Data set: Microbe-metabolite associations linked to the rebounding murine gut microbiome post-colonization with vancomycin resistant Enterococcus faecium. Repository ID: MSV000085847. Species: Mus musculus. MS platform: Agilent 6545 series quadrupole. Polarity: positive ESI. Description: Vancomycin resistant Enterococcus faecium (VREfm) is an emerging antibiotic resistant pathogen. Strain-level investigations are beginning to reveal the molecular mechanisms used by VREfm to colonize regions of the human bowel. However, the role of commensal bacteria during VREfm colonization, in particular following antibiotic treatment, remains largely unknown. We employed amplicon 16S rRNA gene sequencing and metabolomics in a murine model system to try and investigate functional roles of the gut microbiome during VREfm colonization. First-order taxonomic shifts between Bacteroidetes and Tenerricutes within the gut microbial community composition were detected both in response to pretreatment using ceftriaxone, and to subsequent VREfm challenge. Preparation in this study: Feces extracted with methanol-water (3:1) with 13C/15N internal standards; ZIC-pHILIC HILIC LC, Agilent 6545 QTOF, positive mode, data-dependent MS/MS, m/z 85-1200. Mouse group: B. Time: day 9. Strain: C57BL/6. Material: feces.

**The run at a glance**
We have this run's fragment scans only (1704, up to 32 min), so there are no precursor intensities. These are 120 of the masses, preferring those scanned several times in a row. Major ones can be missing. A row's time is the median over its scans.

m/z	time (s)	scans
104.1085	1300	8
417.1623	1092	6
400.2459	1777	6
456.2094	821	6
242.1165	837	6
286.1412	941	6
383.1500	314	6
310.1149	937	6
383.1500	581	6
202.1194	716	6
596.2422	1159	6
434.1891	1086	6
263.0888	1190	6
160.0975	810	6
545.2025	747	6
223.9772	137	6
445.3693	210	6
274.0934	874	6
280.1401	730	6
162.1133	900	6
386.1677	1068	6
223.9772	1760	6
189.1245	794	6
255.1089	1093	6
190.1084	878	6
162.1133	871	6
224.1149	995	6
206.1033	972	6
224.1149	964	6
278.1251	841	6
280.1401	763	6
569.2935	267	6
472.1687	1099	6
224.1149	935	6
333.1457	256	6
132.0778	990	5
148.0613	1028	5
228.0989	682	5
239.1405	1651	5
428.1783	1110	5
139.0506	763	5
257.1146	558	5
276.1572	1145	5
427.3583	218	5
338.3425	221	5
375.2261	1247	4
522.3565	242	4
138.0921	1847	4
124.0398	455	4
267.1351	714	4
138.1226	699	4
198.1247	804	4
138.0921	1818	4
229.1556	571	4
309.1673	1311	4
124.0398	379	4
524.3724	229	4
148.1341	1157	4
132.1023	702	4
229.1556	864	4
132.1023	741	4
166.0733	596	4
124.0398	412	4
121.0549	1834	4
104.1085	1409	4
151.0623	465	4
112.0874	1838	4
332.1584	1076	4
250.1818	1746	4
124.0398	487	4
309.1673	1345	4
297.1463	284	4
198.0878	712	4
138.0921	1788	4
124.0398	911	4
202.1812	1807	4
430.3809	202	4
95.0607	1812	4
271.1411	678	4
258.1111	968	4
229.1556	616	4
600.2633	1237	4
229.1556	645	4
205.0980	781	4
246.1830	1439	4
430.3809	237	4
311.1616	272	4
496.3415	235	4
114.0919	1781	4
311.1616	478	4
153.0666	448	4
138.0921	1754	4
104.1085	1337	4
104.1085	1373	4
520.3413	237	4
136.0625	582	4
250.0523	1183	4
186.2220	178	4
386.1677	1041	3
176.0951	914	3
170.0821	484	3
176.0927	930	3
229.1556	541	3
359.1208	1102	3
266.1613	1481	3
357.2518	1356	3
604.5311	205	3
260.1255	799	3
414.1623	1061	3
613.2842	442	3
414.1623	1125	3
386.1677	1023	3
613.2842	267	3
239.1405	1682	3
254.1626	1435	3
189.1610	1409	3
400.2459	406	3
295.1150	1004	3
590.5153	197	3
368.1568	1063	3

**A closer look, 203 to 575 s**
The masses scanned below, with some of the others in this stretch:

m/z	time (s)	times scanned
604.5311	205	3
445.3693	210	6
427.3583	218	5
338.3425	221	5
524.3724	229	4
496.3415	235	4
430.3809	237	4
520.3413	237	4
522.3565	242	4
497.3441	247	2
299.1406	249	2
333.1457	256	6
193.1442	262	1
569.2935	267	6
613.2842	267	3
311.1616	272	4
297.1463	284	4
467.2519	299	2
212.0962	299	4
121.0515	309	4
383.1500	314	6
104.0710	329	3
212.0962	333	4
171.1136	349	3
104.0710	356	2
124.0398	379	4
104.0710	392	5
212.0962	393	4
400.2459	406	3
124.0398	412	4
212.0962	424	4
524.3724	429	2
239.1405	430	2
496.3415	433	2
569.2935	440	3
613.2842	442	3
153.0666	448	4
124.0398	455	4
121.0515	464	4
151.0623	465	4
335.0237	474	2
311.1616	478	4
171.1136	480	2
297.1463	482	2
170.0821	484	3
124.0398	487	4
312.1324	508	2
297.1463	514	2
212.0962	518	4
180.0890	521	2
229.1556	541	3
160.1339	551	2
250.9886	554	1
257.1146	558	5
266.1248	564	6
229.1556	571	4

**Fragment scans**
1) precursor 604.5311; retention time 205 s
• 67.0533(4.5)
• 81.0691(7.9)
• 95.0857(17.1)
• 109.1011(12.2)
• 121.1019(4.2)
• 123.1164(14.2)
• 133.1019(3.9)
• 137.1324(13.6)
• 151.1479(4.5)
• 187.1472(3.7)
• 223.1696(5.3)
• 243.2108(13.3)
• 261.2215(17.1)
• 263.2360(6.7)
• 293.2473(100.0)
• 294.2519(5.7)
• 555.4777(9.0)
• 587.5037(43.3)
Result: C38H70NO4+; most likely C38H66O4 as [M+NH4]+. No structure assigned. (p = 0.81). Class: Fatty Acyls.
Ranked candidates for C38H66O4 [M+NH4]+: CCCCCC(C=CC=CCCCCCCCC(=O)OC)C(C=CC=CCCCCCCCC(=O)OC)CCCCC (in silico): 0.12; none of these: 0.88
Assigned peaks: 587.5037 = C38H67O4+ loss of NH3; 555.4777 = C37H63O3+; 293.2473 = C19H33O2+; 263.2360 = C18H31O+; 261.2215 = C18H29O+; 243.2108 = C18H27+; 223.1696 = C14H23O2+; 151.1479 = C11H19+; 137.1324 = C10H17+; 123.1164 = C9H15+; 109.1011 = C8H13+; 95.0857 = C7H11+; 81.0691 = C6H9+; 67.0533 = C5H7+

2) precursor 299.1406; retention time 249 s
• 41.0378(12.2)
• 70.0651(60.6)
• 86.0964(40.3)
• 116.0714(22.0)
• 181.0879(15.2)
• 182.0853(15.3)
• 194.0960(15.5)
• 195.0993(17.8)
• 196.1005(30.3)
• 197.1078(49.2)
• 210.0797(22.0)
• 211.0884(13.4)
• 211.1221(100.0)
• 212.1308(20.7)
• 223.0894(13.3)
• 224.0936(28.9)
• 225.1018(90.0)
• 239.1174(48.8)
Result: Ion formula probably C17H19N2O3+. (p = 0.84).
Assigned peaks: 239.1174 = C15H15N2O+ loss of C2H4O2; 225.1018 = C14H13N2O+ loss of C3H6O2; 224.0936 = C14H12N2O+•; 212.1308 = C14H16N2+•; 211.1221 = C14H15N2+ loss of C3H4O3; 197.1078 = C13H13N2+; 194.0960 = C14H12N+; 181.0879 = C13H11N+•; 86.0964 = C5H12N+; 70.0651 = C4H8N+; 41.0378 = C3H5+

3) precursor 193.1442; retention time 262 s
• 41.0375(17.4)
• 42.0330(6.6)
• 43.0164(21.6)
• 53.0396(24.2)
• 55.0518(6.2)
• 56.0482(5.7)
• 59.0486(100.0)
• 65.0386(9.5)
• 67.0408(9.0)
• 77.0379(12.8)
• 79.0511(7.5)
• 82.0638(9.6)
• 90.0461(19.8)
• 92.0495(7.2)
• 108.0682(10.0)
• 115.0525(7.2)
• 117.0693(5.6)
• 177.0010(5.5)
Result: C9H21O4+; most likely C9H20O4 as [M+H]+. No structure assigned. A better scan would help confirm this. (p = 0.91).
Assigned peaks: 77.0379 = C6H5+; 65.0386 = C5H5+; 59.0486 = C3H7O+; 41.0375 = C3H5+

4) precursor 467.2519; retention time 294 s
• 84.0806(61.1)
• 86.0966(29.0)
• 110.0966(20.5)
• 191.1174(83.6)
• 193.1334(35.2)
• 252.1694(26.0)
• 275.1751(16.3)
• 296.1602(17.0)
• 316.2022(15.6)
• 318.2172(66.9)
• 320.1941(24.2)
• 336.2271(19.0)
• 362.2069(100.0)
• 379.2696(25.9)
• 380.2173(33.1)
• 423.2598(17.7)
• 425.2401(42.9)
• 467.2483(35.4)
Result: Ion formula probably C22H35N4O7+. (p = 0.66).
Ranked candidates for C22H34N4O7 [M+H]+: CC(=O)NC(CCCCN=c1ccn(CCCCC(NC(C)=O)C(=O)O)c(C)c1O)C(=O)O: 0.11; none of these: 0.89
Assigned peaks: 467.2483 = C22H35N4O7+ (precursor); 423.2598 = C21H35N4O5+ loss of CO2; 380.2173 = C19H30N3O5+ loss of C3H5NO2; 379.2696 = C20H35N4O3+ loss of C2O4; 362.2069 = C19H28N3O4+; 336.2271 = C18H30N3O3+; 318.2172 = C18H28N3O2+; 296.1602 = C14H22N3O4+; 275.1751 = C16H23N2O2+; 252.1694 = C13H22N3O2+; 193.1334 = C11H17N2O+; 191.1174 = C11H15N2O+; 110.0966 = C7H12N+; 86.0966 = C5H12N+; 84.0806 = C5H10N+

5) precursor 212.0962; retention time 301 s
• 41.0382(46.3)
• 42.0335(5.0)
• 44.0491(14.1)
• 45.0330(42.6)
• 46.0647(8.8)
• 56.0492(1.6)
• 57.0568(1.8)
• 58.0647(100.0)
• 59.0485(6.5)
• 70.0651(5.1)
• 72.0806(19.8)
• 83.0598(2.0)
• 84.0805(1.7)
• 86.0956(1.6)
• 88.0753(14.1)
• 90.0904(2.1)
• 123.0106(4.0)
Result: [M]+ of C7H18NO4S, probably C[N+](C)(CCO)CCCS(=O)(=O)[O-]. (p = 0.81).
Ranked candidates for C7H17NO4S [M]+: C[N+](C)(CCO)CCCS(=O)(=O)[O-]: 0.81; none of these: 0.19
Assigned peaks: 88.0753 = C4H10NO+; 72.0806 = C4H10N+; 70.0651 = C4H8N+; 59.0485 = C3H7O+; 58.0647 = C3H8N+ dimethyliminium; 46.0647 = C2H8N+; 45.0330 = C2H5O+; 44.0491 = C2H6N+; 42.0335 = C2H4N+; 41.0382 = C3H5+

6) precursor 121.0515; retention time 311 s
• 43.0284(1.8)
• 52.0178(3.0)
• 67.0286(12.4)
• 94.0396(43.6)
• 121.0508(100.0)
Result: [M+H]+ of C5H4N4, probably Purine, c1ncc2nc[nH]c2n1. (p = 0.86).
Ranked candidates for C5H4N4 [M+H]+: Purine, c1ncc2nc[nH]c2n1: 0.86; none of these: 0.14
Assigned peaks: 121.0508 = C5H5N4+ (precursor); 94.0396 = C4H4N3+ loss of HCN; 67.0286 = C3H3N2+ loss of C2H2N2; 52.0178 = C3H2N+ loss of C2H3N3

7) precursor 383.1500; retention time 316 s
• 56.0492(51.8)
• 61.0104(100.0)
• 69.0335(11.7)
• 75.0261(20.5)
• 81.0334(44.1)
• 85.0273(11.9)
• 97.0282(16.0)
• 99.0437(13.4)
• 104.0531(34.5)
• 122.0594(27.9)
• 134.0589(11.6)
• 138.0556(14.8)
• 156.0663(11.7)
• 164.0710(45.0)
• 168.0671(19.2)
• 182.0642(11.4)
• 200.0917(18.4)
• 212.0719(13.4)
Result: C14H27N2O8S+; most likely C14H26N2O8S as [M+H]+. No structure assigned. (p = 0.90). Class: Carboxylic acids and derivatives. A better scan would help confirm this.
Ranked candidates for C14H26N2O8S [M+H]+: CSCCC(NCC(=O)C(O)C(O)C(O)CO)C(=O)NC(C)C(=O)O (in silico): 0.08; CSCCC(NC(=O)C(C)NCC(=O)C(O)C(O)C(O)CO)C(=O)O (in silico): 0.03; none of these: 0.89
Assigned peaks: 200.0917 = C9H14NO4+; 168.0671 = C11H8N2+•; 164.0710 = C9H10NO2+; 134.0589 = C8H8NO+; 122.0594 = C7H8NO+; 104.0531 = C4H10NS+; 99.0437 = C5H7O2+; 97.0282 = C5H5O2+; 85.0273 = C4H5O2+; 81.0334 = C5H5O+; 75.0261 = C3H7S+; 69.0335 = C4H5O+; 61.0104 = C2H5S+; 56.0492 = C3H6N+

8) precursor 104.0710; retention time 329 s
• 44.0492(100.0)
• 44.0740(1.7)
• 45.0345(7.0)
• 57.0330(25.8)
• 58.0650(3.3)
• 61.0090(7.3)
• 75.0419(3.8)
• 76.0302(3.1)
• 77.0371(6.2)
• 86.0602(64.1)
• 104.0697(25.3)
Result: Tentatively 3-aminoisobutanoic acid, CC(CN)C(=O)O (C4H9NO2, [M+H]+). (p = 0.66).
Ranked candidates for C4H9NO2 [M+H]+: 3-aminoisobutanoic acid, CC(CN)C(=O)O: 0.66; none of these: 0.34
Assigned peaks: 104.0697 = C4H10NO2+ (precursor); 86.0602 = C4H8NO+ loss of H2O; 57.0330 = C3H5O+ loss of CH5NO; 44.0492 = C2H6N+ loss of C2H4O2

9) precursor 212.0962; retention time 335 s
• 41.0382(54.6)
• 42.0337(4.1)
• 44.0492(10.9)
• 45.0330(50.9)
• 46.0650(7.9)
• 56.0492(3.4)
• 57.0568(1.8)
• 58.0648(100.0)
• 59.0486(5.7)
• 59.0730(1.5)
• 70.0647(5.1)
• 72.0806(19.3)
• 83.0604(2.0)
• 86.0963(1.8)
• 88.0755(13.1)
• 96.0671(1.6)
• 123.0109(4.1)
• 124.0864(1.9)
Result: [M]+ of C7H18NO4S, probably C[N+](C)(CCO)CCCS(=O)(=O)[O-]. (p = 0.81).
Ranked candidates for C7H17NO4S [M]+: C[N+](C)(CCO)CCCS(=O)(=O)[O-]: 0.81; none of these: 0.19
Assigned peaks: 123.0109 = C3H7O3S+ loss of C4H11NO; 88.0755 = C4H10NO+; 72.0806 = C4H10N+; 70.0647 = C4H8N+; 59.0486 = C3H7O+; 58.0648 = C3H8N+ dimethyliminium; 46.0650 = C2H8N+; 45.0330 = C2H5O+; 44.0492 = C2H6N+; 42.0337 = C2H4N+; 41.0382 = C3H5+

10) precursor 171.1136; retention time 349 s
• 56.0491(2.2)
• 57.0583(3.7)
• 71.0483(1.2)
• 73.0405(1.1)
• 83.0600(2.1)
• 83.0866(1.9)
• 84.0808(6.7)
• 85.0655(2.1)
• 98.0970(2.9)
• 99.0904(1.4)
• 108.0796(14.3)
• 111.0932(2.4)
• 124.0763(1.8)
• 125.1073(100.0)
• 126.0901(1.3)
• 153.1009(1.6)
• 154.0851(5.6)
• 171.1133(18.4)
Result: C8H15N2O2+; most likely C8H14N2O2 as [M+H]+. No structure assigned. (p = 0.89). Class: Carboxylic acids and derivatives.
Assigned peaks: 171.1133 = C8H15N2O2+ (precursor); 154.0851 = C8H12NO2+ loss of NH3; 125.1073 = C7H13N2+ loss of CH2O2; 108.0796 = C7H10N+ loss of CH5NO2; 84.0808 = C5H10N+ loss of C3H5NO2

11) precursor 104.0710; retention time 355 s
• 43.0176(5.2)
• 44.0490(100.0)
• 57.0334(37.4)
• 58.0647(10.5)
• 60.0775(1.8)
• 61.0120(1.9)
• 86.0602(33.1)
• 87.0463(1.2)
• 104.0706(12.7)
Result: Tentatively 3-aminoisobutanoic acid, CC(CN)C(=O)O (C4H9NO2, [M+H]+). (p = 0.67).
Ranked candidates for C4H9NO2 [M+H]+: 3-aminoisobutanoic acid, CC(CN)C(=O)O: 0.67; none of these: 0.33
Assigned peaks: 104.0706 = C4H10NO2+ (precursor); 86.0602 = C4H8NO+ loss of H2O; 58.0647 = C3H8N+ loss of CH2O2; 57.0334 = C3H5O+ loss of CH5NO; 44.0490 = C2H6N+ loss of C2H4O2; 43.0176 = C2H3O+ loss of C2H7NO

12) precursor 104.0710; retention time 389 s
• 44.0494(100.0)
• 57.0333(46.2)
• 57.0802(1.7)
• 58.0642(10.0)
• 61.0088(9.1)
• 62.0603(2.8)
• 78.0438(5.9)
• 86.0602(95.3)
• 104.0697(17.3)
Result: Tentatively 3-aminoisobutanoic acid, CC(CN)C(=O)O (C4H9NO2, [M+H]+). (p = 0.67).
Ranked candidates for C4H9NO2 [M+H]+: 3-aminoisobutanoic acid, CC(CN)C(=O)O: 0.67; none of these: 0.33
Assigned peaks: 104.0697 = C4H10NO2+ (precursor); 86.0602 = C4H8NO+ loss of H2O; 58.0642 = C3H8N+ loss of CH2O2; 57.0333 = C3H5O+ loss of CH5NO; 44.0494 = C2H6N+ loss of C2H4O2

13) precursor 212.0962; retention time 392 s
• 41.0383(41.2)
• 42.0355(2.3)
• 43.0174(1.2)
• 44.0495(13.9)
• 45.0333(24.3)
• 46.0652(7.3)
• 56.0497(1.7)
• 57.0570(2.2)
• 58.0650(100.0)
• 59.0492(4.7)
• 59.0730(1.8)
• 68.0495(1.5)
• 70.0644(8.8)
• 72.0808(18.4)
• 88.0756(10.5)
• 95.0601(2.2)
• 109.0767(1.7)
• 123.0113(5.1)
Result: [M]+ of C7H18NO4S, probably C[N+](C)(CCO)CCCS(=O)(=O)[O-]. (p = 0.81).
Ranked candidates for C7H17NO4S [M]+: C[N+](C)(CCO)CCCS(=O)(=O)[O-]: 0.81; none of these: 0.19
Assigned peaks: 123.0113 = C3H7O3S+ loss of C4H11NO; 88.0756 = C4H10NO+; 72.0808 = C4H10N+; 70.0644 = C4H8N+; 59.0492 = C3H7O+; 58.0650 = C3H8N+ dimethyliminium; 46.0652 = C2H8N+; 45.0333 = C2H5O+; 44.0495 = C2H6N+; 41.0383 = C3H5+

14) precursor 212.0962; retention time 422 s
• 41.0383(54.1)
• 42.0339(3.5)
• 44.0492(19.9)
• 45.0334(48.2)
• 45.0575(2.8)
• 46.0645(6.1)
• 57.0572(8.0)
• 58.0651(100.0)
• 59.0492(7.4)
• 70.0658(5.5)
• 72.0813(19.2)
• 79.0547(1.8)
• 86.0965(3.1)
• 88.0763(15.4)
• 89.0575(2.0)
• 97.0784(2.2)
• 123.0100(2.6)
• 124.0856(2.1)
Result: [M]+ of C7H18NO4S, probably C[N+](C)(CCO)CCCS(=O)(=O)[O-]. (p = 0.81).
Ranked candidates for C7H17NO4S [M]+: C[N+](C)(CCO)CCCS(=O)(=O)[O-]: 0.81; none of these: 0.19
Assigned peaks: 88.0763 = C4H10NO+; 72.0813 = C4H10N+; 70.0658 = C4H8N+; 59.0492 = C3H7O+; 58.0651 = C3H8N+ dimethyliminium; 46.0645 = C2H8N+; 45.0334 = C2H5O+; 44.0492 = C2H6N+; 41.0383 = C3H5+

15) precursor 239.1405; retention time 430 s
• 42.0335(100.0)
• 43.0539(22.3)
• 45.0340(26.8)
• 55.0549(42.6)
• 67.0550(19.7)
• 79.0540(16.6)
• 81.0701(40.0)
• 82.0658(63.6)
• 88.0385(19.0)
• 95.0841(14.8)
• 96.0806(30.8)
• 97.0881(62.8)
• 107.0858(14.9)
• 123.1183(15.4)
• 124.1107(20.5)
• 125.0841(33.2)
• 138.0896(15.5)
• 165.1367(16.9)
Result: Ion formula probably C12H19N2O3+. (p = 0.52).
Ranked candidates for C12H18N2O3 [M+H]+: CCC1(C(C)C=C(C)C)C(=O)NC(=O)NC1=O: 0.10; CCC1(C(C)=CC(C)C)C(=O)NC(=O)NC1=O: 0.06; 11-propyl-2,4-diazaspiro[5.5]undecane-1,3,5-trione, CCCC1CCCCC12C(=O)NC(=O)NC2=O: 0.03; none of these: 0.81
Assigned peaks: 107.0858 = C8H11+; 96.0806 = C6H10N+; 88.0385 = C3H6NO2+; 82.0658 = C5H8N+; 81.0701 = C6H9+; 79.0540 = C6H7+; 67.0550 = C5H7+; 55.0549 = C4H7+; 45.0340 = C2H5O+; 43.0539 = C3H7+; 42.0335 = C2H4N+

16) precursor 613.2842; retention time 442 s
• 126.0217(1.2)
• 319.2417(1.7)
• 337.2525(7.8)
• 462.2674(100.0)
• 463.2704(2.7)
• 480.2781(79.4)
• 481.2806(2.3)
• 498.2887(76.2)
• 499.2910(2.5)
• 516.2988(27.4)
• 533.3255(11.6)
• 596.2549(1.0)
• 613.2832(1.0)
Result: Tentatively 3-Sulfocholyltaurine, CC(CCC(=O)NCCS(=O)(=O)O)C1CCC2C3C(O)CC4CC(OS(=O)(=O)O)CCC4(C)C3CC(O)C12C or a related isomer (C26H45NO10S2, [M+NH4]+). (p = 0.52).
Ranked candidates for C26H45NO10S2 [M+NH4]+: 3-Sulfocholyltaurine, CC(CCC(=O)NCCS(=O)(=O)O)C1CCC2C3C(O)CC4CC(OS(=O)(=O)O)CCC4(C)C3CC(O)C12C: 0.20; CC(CCC(=O)NCCS(=O)(=O)O)C1CCC2C3C(OS(=O)(=O)O)CC4CC(O)CCC4(C)C3CC(O)C12C: 0.10; CC(CCC(=O)NCCS(=O)(=O)O)C1CCC2C3C(OS(=O)(=O)O)C(O)C4CC(O)CCC4(C)C3CCC12C: 0.04; none of these: 0.66
Assigned peaks: 613.2832 = C26H49N2O10S2+ (precursor); 533.3255 = C26H49N2O7S+ loss of SO3; 516.2988 = C26H46NO7S+ loss of H3NO3S; 498.2887 = C23H48NO6S2+; 462.2674 = C22H40NO9+; 337.2525 = C24H33O+

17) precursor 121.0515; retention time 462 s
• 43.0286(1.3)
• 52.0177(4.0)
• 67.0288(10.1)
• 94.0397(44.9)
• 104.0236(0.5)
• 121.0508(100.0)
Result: [M+H]+ of C5H4N4, probably Purine, c1ncc2nc[nH]c2n1. (p = 0.86).
Ranked candidates for C5H4N4 [M+H]+: Purine, c1ncc2nc[nH]c2n1: 0.86; none of these: 0.14
Assigned peaks: 121.0508 = C5H5N4+ (precursor); 94.0397 = C4H4N3+ loss of HCN; 67.0288 = C3H3N2+ loss of C2H2N2; 52.0177 = C3H2N+ loss of C2H3N3

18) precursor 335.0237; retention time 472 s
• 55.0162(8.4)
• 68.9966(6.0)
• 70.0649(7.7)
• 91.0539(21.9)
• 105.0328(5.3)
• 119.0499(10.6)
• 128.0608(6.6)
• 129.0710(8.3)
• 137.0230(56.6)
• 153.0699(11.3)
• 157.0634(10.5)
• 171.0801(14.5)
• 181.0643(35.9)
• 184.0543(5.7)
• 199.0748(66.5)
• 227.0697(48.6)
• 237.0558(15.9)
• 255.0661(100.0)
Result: Composition C15H11O7S+; not identified further. (p = 0.99).
Assigned peaks: 227.0697 = C14H11O3+; 199.0748 = C13H11O2+; 181.0643 = C13H9O+; 171.0801 = C12H11O+; 153.0699 = C12H9+; 137.0230 = C7H5O3+; 105.0328 = C7H5O+; 91.0539 = C7H7+; 68.9966 = C3HO2+

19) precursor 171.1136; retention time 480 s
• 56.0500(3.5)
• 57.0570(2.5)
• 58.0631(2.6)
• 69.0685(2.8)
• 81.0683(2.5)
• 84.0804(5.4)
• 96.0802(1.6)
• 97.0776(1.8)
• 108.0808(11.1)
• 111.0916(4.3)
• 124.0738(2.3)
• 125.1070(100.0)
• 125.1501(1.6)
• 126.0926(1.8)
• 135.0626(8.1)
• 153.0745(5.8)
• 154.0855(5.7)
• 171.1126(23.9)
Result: C8H15N2O2+; most likely C8H14N2O2 as [M+H]+. No structure assigned. (p = 0.88).
Assigned peaks: 171.1126 = C8H15N2O2+ (precursor); 154.0855 = C8H12NO2+ loss of NH3; 125.1070 = C7H13N2+ loss of CH2O2; 111.0916 = C6H11N2+ loss of C2H4O2; 108.0808 = C7H10N+ loss of CH5NO2; 84.0804 = C5H10N+ loss of C3H5NO2

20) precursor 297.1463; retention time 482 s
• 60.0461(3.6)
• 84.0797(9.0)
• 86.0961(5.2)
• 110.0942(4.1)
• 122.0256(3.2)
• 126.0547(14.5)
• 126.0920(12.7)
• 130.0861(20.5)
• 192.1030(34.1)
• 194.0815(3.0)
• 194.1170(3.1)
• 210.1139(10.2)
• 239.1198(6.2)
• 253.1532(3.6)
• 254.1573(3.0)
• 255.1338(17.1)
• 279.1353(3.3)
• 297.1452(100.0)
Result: Composition C14H21N2O5+; not identified further. A better scan would help confirm this.

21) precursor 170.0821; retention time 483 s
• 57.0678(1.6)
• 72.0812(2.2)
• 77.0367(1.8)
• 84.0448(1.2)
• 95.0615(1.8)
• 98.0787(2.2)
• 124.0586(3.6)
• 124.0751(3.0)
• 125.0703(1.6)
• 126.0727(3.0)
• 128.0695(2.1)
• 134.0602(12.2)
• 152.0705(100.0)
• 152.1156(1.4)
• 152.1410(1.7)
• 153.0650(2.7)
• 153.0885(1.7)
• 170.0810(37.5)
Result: [M+H]+ of C8H11NO3, probably pyridoxine, Cc1ncc(CO)c(CO)c1O. (p = 0.77).
Ranked candidates for C8H11NO3 [M+H]+: pyridoxine, Cc1ncc(CO)c(CO)c1O: 0.77; none of these: 0.23
Assigned peaks: 170.0810 = C8H12NO3+ (precursor); 152.0705 = C8H10NO2+ loss of H2O; 134.0602 = C8H8NO+ loss of 2 H2O

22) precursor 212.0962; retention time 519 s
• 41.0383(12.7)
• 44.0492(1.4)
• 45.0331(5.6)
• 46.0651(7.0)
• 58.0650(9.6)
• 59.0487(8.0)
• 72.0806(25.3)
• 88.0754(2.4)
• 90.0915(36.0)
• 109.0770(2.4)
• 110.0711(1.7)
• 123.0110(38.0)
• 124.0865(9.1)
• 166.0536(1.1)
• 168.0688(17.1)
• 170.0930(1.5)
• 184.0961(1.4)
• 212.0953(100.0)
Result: Composition C7H18NO4S+; not identified further. (p = 1.00).
Assigned peaks: 212.0953 = C7H18NO4S+ (precursor); 168.0688 = C5H14NO3S+ loss of C2H4O; 123.0110 = C3H7O3S+ loss of C4H11NO; 90.0915 = C4H12NO+; 88.0754 = C4H10NO+; 72.0806 = C4H10N+; 59.0487 = C3H7O+; 58.0650 = C3H8N+; 46.0651 = C2H8N+; 45.0331 = C2H5O+; 41.0383 = C3H5+

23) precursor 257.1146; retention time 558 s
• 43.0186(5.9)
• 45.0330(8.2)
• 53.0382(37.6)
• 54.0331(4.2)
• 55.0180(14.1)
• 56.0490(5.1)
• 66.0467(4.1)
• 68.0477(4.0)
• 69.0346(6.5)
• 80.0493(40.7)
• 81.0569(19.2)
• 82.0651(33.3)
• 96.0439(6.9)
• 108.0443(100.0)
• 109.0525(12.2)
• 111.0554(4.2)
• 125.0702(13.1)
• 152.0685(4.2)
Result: Composition C11H17N2O5+; not identified further. (p = 1.00).
Ranked candidates for C11H16N2O5 [M+H]+: 1-(beta-Ribofuranosyl)-1,4-dihydronicotinamide, NC(=O)C1=CN(C2OC(CO)C(O)C2O)C=CC1: 0.48; none of these: 0.52
Assigned peaks: 125.0702 = C6H9N2O+; 111.0554 = C5H7N2O+; 109.0525 = C6H7NO+•; 108.0443 = C6H6NO+; 96.0439 = C5H6NO+; 82.0651 = C5H8N+; 80.0493 = C5H6N+; 56.0490 = C3H6N+; 55.0180 = C3H3O+; 54.0331 = C3H4N+; 53.0382 = C4H5+; 45.0330 = C2H5O+; 43.0186 = C2H3O+

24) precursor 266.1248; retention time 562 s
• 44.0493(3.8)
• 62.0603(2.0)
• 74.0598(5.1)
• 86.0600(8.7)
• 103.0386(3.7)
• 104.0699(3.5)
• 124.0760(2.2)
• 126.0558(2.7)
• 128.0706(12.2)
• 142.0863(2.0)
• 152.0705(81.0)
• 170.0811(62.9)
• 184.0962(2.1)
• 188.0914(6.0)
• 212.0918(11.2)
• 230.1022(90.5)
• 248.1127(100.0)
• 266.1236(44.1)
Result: C10H20NO7+; most likely C10H19NO7 as [M+H]+. No structure assigned. (p = 0.99).
Assigned peaks: 266.1236 = C10H20NO7+ (precursor); 248.1127 = C10H18NO6+ loss of H2O; 230.1022 = C10H16NO5+ loss of 2 H2O; 212.0918 = C10H14NO4+ loss of 3 H2O; 188.0914 = C8H14NO4+ loss of C2H6O3; 170.0811 = C8H12NO3+; 152.0705 = C8H10NO2+; 128.0706 = C6H10NO2+; 86.0600 = C4H8NO+; 74.0598 = C3H8NO+

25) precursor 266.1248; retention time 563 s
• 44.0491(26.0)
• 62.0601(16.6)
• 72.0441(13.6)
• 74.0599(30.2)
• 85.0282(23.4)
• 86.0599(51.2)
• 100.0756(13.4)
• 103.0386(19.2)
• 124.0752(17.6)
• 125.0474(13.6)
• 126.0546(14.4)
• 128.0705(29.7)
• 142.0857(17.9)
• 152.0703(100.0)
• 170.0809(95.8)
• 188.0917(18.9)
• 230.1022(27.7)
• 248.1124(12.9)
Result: Composition C10H20NO7+; not identified further. (p = 1.00).
Assigned peaks: 248.1124 = C10H18NO6+ loss of H2O; 230.1022 = C10H16NO5+ loss of 2 H2O; 188.0917 = C8H14NO4+ loss of C2H6O3; 170.0809 = C8H12NO3+; 152.0703 = C8H10NO2+; 142.0857 = C7H12NO2+; 128.0705 = C6H10NO2+; 126.0546 = C6H8NO2+; 125.0474 = C6H7NO2+•; 124.0752 = C7H10NO+; 103.0386 = C4H7O3+; 100.0756 = C5H10NO+; 86.0599 = C4H8NO+; 85.0282 = C4H5O2+; 74.0599 = C3H8NO+; 72.0441 = C3H6NO+; 62.0601 = C2H8NO+; 44.0491 = C2H6N+

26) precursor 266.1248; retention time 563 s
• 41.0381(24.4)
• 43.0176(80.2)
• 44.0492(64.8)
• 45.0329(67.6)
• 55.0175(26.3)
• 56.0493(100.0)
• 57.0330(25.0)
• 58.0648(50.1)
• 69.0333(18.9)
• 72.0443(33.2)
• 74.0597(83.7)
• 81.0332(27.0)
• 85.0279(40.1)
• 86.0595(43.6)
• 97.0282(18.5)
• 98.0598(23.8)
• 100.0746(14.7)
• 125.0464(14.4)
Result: Composition C10H20NO7+; not identified further. (p = 0.97).
Assigned peaks: 125.0464 = C6H7NO2+•; 100.0746 = C5H10NO+; 98.0598 = C5H8NO+; 97.0282 = C5H5O2+; 86.0595 = C4H8NO+; 85.0279 = C4H5O2+; 81.0332 = C5H5O+; 74.0597 = C3H8NO+; 72.0443 = C3H6NO+; 69.0333 = C4H5O+; 58.0648 = C3H8N+; 57.0330 = C3H5O+; 56.0493 = C3H6N+; 55.0175 = C3H3O+; 45.0329 = C2H5O+; 44.0492 = C2H6N+; 43.0176 = C2H3O+; 41.0381 = C3H5+

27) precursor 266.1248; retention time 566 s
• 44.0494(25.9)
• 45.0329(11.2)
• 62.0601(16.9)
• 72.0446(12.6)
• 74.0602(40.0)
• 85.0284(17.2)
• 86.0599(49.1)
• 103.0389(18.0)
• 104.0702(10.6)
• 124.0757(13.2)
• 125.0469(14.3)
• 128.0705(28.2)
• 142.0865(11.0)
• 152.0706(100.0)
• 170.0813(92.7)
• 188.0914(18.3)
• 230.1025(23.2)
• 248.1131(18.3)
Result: Composition C10H20NO7+; not identified further. (p = 1.00).
Assigned peaks: 248.1131 = C10H18NO6+ loss of H2O; 230.1025 = C10H16NO5+ loss of 2 H2O; 188.0914 = C8H14NO4+ loss of C2H6O3; 170.0813 = C8H12NO3+; 152.0706 = C8H10NO2+; 142.0865 = C7H12NO2+; 128.0705 = C6H10NO2+; 125.0469 = C6H7NO2+•; 124.0757 = C7H10NO+; 104.0702 = C4H10NO2+; 103.0389 = C4H7O3+; 86.0599 = C4H8NO+; 85.0284 = C4H5O2+; 74.0602 = C3H8NO+; 72.0446 = C3H6NO+; 62.0601 = C2H8NO+; 45.0329 = C2H5O+; 44.0494 = C2H6N+

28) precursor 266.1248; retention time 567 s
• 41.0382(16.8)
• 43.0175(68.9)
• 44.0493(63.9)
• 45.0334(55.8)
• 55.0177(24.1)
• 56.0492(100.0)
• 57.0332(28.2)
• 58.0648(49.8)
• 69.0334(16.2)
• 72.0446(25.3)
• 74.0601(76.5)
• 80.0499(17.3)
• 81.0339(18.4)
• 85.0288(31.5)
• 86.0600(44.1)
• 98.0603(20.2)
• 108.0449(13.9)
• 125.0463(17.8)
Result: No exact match. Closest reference: Miglitol, OCCN1CC(O)C(O)C(O)C1CO ([M+H]+ 208.1179), shifted by +58.0055 (+C2H2O2). That gives C10H19NO7 ([M+H]+). The scaffold is a hypothesis.
Assigned peaks: 98.0603 = C5H8NO+; 86.0600 = C4H8NO+; 80.0499 = C5H6N+; 74.0601 = C3H8NO+; 72.0446 = C3H6NO+; 69.0334 = C4H5O+; 58.0648 = C3H8N+; 57.0332 = C3H5O+; 56.0492 = C3H6N+; 55.0177 = C3H3O+; 45.0334 = C2H5O+; 44.0493 = C2H6N+; 43.0175 = C2H3O+; 41.0382 = C3H5+

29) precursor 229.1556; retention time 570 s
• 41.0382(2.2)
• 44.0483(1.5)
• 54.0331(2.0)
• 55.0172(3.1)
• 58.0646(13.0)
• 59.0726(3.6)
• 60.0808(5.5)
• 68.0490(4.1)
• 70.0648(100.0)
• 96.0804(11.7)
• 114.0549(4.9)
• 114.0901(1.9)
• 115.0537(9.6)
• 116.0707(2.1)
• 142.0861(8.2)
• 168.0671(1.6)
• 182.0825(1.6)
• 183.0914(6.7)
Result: Composition C11H21N2O3+; not identified further. (p = 0.99).
Assigned peaks: 142.0861 = C7H12NO2+ loss of C4H9NO; 115.0537 = C9H7+; 114.0549 = C5H8NO2+; 96.0804 = C6H10N+; 70.0648 = C4H8N+; 68.0490 = C4H6N+; 60.0808 = C3H10N+; 58.0646 = C3H8N+

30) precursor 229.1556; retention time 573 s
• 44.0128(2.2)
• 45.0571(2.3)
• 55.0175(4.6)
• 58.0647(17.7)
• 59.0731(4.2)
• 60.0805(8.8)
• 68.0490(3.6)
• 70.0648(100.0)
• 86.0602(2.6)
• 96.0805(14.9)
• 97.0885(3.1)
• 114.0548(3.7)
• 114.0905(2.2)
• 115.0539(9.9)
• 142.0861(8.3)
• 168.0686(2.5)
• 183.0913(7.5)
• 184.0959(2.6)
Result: Composition C11H21N2O3+; not identified further. (p = 0.99). Class: Carboxylic acids and derivatives.
Assigned peaks: 142.0861 = C7H12NO2+ loss of C4H9NO; 115.0539 = C9H7+; 96.0805 = C6H10N+; 70.0648 = C4H8N+; 60.0805 = C3H10N+; 58.0647 = C3H8N+; 55.0175 = C3H3O+

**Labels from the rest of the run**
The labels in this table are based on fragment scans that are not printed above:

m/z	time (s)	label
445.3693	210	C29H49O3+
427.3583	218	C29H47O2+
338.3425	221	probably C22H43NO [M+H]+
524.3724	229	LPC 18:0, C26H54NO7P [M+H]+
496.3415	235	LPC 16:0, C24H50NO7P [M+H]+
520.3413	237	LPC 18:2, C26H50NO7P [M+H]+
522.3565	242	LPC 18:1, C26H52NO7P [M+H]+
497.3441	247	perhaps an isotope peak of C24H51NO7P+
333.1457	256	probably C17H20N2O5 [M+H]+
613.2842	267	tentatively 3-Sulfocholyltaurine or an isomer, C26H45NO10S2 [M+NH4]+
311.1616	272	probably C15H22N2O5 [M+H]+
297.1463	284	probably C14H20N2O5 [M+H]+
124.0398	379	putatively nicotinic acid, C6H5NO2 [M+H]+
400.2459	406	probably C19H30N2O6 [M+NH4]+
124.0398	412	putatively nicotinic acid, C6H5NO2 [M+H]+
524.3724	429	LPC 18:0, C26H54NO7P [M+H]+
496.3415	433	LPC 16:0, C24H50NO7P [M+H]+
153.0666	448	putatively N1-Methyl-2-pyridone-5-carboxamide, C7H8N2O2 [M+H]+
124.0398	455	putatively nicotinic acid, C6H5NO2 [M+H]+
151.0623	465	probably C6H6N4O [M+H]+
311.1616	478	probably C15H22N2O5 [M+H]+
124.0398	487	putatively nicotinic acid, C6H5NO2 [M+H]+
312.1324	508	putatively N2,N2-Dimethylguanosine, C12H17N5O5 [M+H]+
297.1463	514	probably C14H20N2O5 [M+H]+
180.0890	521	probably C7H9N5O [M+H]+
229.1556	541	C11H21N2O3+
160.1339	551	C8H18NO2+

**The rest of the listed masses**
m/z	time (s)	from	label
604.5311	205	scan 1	probably C38H66O4 [M+NH4]+
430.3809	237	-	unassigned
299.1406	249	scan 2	tentatively C17H19N2O3+
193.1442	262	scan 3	probably C9H20O4 [M+H]+
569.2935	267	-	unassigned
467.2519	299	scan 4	tentatively C22H35N4O7+
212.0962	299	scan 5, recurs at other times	likely C[N+](C)(CCO)CCCS(=O)(=O)[O-], C7H18NO4S [M]+, usually a lab contaminant (perhaps background, or a peak's tail)
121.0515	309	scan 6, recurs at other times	likely Purine, C5H4N4 [M+H]+ (perhaps background, or a peak's tail)
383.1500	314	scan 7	probably C14H26N2O8S [M+H]+
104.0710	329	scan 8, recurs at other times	tentatively 3-aminoisobutanoic acid, C4H9NO2 [M+H]+ (perhaps background, or a peak's tail)
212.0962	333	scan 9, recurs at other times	likely C[N+](C)(CCO)CCCS(=O)(=O)[O-], C7H18NO4S [M]+, usually a lab contaminant (perhaps background, or a peak's tail)
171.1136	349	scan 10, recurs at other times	probably C8H14N2O2 [M+H]+ (perhaps background, or a peak's tail)
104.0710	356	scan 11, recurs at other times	tentatively 3-aminoisobutanoic acid, C4H9NO2 [M+H]+ (perhaps background, or a peak's tail)
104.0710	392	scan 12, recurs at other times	tentatively 3-aminoisobutanoic acid, C4H9NO2 [M+H]+ (perhaps background, or a peak's tail)
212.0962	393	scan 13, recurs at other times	likely C[N+](C)(CCO)CCCS(=O)(=O)[O-], C7H18NO4S [M]+, usually a lab contaminant (perhaps background, or a peak's tail)
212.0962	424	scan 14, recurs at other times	likely C[N+](C)(CCO)CCCS(=O)(=O)[O-], C7H18NO4S [M]+, usually a lab contaminant (perhaps background, or a peak's tail)
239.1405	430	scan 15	tentatively C12H19N2O3+
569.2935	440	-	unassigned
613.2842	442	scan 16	tentatively 3-Sulfocholyltaurine or an isomer, C26H45NO10S2 [M+NH4]+
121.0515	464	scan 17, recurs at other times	likely Purine, C5H4N4 [M+H]+ (perhaps background, or a peak's tail)
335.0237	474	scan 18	C15H11O7S+
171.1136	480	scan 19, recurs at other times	probably C8H14N2O2 [M+H]+ (perhaps background, or a peak's tail)
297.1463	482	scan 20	probably C14H21N2O5+
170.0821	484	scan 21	likely pyridoxine, C8H11NO3 [M+H]+
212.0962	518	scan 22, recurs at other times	C7H18NO4S+ (perhaps background, or a peak's tail)
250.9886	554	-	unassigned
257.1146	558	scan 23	C11H17N2O5+
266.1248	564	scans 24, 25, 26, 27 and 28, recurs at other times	probably C10H19NO7 [M+H]+ (perhaps background, or a peak's tail)
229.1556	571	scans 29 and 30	C11H21N2O3+